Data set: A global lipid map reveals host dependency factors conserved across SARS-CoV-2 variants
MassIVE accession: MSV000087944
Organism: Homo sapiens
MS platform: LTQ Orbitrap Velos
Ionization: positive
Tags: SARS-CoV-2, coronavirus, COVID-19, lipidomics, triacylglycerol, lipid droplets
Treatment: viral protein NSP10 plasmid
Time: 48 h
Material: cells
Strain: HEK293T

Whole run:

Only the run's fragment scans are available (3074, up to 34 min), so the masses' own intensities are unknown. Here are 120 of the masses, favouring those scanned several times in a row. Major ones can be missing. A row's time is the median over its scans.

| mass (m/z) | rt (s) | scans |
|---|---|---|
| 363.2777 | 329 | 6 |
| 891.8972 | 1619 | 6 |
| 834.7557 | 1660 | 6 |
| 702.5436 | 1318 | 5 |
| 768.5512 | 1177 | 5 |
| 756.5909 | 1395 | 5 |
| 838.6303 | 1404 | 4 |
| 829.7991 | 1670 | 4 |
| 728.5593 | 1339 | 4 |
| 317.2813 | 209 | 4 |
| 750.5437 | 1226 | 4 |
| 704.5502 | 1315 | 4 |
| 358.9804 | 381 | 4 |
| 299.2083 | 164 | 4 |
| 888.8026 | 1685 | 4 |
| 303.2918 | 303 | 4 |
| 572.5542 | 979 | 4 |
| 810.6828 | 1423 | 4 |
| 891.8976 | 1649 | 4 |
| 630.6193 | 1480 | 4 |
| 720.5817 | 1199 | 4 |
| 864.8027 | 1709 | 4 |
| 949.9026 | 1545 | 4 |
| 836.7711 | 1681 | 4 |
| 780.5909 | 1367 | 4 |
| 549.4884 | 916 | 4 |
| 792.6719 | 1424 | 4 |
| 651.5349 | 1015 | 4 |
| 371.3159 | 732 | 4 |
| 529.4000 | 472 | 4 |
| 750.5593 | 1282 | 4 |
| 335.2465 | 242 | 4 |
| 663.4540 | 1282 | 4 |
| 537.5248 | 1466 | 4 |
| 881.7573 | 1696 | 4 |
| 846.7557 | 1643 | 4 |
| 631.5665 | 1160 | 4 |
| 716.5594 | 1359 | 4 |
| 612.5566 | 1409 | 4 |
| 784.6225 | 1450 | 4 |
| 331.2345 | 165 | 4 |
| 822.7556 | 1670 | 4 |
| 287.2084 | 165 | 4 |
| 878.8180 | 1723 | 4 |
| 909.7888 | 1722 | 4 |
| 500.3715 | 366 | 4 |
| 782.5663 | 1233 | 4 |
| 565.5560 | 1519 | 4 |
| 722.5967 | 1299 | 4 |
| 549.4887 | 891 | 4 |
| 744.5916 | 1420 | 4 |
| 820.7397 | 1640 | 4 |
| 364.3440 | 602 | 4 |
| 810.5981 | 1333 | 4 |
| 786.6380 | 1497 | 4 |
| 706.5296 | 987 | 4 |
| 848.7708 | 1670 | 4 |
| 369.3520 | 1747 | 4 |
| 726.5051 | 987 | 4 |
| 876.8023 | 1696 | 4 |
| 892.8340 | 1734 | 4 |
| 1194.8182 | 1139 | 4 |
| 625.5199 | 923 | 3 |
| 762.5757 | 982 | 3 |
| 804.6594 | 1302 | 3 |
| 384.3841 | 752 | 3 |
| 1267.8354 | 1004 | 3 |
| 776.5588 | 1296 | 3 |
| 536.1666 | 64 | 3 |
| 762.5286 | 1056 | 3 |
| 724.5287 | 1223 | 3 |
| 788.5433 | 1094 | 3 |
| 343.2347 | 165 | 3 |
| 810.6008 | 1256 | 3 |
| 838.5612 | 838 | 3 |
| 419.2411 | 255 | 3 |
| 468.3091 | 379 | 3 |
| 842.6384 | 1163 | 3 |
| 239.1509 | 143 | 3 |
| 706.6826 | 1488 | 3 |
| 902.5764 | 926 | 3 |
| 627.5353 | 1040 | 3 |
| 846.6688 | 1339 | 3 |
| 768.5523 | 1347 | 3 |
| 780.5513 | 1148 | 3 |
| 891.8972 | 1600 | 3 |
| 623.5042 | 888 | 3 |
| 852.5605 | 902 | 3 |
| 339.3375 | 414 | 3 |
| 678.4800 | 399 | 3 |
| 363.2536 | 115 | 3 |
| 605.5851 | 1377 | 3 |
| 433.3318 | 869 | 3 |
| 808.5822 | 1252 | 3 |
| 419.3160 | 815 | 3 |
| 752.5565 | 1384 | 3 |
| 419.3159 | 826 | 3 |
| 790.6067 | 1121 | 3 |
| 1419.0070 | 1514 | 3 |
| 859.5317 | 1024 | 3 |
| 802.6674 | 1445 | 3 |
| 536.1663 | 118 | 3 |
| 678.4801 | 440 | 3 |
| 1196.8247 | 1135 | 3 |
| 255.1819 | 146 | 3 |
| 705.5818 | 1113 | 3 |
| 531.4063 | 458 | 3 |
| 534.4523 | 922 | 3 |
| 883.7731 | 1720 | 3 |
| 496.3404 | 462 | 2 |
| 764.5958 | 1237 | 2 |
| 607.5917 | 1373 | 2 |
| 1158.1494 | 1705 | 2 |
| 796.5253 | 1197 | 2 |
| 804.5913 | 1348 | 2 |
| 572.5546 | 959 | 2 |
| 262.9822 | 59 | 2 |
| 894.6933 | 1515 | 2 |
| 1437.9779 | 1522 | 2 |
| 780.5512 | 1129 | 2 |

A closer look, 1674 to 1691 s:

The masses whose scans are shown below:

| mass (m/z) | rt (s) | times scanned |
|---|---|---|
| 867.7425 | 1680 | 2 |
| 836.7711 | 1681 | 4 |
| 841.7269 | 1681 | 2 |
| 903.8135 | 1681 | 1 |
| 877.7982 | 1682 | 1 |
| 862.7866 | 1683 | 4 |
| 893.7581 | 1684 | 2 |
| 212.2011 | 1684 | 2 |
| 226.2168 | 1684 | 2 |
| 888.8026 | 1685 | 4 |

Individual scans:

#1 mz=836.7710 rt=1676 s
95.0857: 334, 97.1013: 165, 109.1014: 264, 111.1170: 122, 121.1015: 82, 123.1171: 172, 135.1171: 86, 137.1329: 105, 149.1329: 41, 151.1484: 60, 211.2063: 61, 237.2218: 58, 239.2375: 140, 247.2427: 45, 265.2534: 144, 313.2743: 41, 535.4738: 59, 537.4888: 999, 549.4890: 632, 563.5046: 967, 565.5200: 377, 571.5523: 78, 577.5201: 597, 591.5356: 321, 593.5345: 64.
[M+NH4]+ of TG 49:1, C52H98O6 (rule-based lipid annotation).

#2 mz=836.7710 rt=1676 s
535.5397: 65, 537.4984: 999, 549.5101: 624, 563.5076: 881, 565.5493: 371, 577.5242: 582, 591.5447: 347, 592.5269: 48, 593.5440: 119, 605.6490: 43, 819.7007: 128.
Ion formula C52H102NO6+; adduct and structure open.

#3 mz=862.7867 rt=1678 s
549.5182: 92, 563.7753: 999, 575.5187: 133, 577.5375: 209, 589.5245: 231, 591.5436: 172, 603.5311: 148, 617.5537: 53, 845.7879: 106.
Ion formula C54H104NO6+; adduct and structure open. Some main peaks are unassigned, so the spectrum may be mixed.

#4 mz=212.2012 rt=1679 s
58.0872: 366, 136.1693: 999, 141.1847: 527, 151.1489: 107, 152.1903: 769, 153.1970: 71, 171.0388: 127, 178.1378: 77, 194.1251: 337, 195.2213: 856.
Tentative composition C13H26NO+. This scan alone may not settle the call. Some main peaks are unassigned, so the spectrum may be mixed.

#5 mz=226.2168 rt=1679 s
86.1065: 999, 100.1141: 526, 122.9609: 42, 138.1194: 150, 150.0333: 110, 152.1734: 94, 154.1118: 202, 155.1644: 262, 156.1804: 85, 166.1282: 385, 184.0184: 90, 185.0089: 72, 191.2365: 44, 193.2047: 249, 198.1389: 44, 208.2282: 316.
Tentative composition C14H28NO+. This scan alone may not settle the call. Some main peaks are unassigned, so the spectrum may be mixed.

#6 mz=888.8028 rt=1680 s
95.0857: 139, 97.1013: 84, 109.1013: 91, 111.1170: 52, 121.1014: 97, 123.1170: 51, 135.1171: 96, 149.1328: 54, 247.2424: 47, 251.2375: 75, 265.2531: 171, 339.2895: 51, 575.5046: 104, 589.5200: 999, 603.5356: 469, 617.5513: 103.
[M+NH4]+ of TG 53:3, C56H102O6 (rule-based lipid annotation). Sum composition; the individual chains are not resolved.

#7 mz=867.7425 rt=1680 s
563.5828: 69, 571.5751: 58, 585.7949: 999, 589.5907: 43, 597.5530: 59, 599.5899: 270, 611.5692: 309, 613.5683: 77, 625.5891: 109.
Ion formula C54H100NaO6+; adduct and structure open. This scan alone may not settle the call.

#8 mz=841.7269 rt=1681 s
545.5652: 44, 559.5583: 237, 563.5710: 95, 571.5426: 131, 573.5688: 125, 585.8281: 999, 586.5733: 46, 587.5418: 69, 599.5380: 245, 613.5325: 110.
Comes out with scan 1, and the two masses fit one molecule, C52H98O6, as [M+NH4]+ there and [M+Na]+ here. So this ion is probably C52H98NaO6+.

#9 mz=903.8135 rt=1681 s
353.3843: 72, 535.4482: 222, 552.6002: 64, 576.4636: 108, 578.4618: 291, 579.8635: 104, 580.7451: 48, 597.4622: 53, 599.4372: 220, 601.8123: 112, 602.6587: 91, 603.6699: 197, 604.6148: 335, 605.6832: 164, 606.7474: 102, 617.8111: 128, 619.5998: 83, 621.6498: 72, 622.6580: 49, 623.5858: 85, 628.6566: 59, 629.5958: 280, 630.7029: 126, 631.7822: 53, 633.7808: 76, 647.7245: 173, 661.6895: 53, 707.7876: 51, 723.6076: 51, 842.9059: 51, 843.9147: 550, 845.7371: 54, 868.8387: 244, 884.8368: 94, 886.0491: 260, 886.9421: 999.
Tentative composition C56H107N2O6+. This ion alone may not settle the call.

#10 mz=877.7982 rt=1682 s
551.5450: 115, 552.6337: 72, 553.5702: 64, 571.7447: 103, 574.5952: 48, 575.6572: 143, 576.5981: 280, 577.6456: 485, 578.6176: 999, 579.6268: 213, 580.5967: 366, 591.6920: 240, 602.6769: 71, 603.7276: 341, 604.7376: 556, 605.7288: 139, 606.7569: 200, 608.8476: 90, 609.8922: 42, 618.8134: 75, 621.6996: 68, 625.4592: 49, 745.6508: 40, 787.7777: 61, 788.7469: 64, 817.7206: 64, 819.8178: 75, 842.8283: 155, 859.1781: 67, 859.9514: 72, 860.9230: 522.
Tentative composition C54H105N2O6+. This scan alone may not settle the call.

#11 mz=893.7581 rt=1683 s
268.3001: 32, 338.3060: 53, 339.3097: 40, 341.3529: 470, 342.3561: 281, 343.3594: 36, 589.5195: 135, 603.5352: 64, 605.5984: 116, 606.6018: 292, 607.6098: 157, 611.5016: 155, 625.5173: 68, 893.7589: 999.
Comes out with scan 6, and the two masses fit one molecule, C56H102O6, as [M+NH4]+ there and [M+Na]+ here. The ion is then C56H102NaO6+.

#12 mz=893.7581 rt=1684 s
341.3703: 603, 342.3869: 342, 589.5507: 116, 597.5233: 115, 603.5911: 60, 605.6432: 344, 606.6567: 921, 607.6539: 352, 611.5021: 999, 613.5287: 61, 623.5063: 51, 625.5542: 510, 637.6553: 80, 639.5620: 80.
Comes out with scan 6, and the two masses fit one molecule, C56H102O6, as [M+NH4]+ there and [M+Na]+ here. The ion is then C56H102NaO6+.

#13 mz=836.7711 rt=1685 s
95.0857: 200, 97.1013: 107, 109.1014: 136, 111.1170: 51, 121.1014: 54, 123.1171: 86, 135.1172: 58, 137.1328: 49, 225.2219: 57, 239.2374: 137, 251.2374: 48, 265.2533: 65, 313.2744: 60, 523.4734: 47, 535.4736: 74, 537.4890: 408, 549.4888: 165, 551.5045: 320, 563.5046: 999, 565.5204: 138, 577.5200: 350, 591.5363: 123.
[M+NH4]+ of TG 49:1, C52H98O6 (rule-based lipid annotation). Only the total of carbons and double bonds is known.

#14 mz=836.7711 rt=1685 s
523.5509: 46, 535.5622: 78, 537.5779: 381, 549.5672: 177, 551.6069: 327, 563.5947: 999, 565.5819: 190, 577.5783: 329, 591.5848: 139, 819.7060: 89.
Tentative composition C52H102NO6+. This scan alone may not settle the call.

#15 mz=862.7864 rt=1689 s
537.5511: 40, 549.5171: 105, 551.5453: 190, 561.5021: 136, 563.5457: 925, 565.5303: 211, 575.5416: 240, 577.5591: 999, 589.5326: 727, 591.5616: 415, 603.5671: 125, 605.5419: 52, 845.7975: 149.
Tentative composition C54H104NO6+.

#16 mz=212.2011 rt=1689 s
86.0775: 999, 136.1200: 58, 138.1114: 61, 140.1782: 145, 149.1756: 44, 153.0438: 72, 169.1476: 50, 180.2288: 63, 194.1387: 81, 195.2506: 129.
Tentative composition C13H26NO+. Some main peaks are unassigned, so the spectrum may be mixed.

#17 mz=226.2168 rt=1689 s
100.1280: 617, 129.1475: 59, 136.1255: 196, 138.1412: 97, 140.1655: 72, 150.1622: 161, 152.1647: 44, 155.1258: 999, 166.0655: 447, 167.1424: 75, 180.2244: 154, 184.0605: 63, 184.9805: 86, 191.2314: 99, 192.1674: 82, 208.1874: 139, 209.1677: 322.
Ion formula C14H28NO+; adduct and structure open. This scan alone may not settle the call. Some main peaks are unassigned, so the spectrum may be mixed.

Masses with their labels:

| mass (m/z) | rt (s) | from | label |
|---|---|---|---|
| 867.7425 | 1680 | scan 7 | probably C54H100NaO6+ |
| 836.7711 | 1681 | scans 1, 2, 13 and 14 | TG 49:1, C52H98O6 [M+NH4]+ |
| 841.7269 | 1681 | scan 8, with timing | probably [M+Na]+ of the molecule that gives 836.7711 (TG 49:1) |
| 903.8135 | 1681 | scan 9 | tentatively C56H107N2O6+ |
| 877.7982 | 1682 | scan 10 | tentatively C54H105N2O6+ |
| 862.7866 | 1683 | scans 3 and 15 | probably C54H104NO6+ (the spectrum may be mixed) |
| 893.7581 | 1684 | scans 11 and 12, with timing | probably [M+Na]+ of the molecule that gives 888.8026 (TG 53:3) |
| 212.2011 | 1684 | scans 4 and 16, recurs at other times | tentatively C13H26NO+ (the spectrum may be mixed) (perhaps background, or a peak's tail) |
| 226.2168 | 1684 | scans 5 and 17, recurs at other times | tentatively C14H28NO+ (the spectrum may be mixed) (perhaps background, or a peak's tail) |
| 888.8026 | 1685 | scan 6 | TG 53:3, C56H102O6 [M+NH4]+ |

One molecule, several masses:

- At 1681 s, 2 masses probably come from one molecule, TG 49:1 (C52H98O6): 836.7711 [M+NH4]+ and 841.7269 [M+Na]+.
- At 1685 s, 2 masses probably come from one molecule, TG 53:3 (C56H102O6): 888.8026 [M+NH4]+ and 893.7581 [M+Na]+.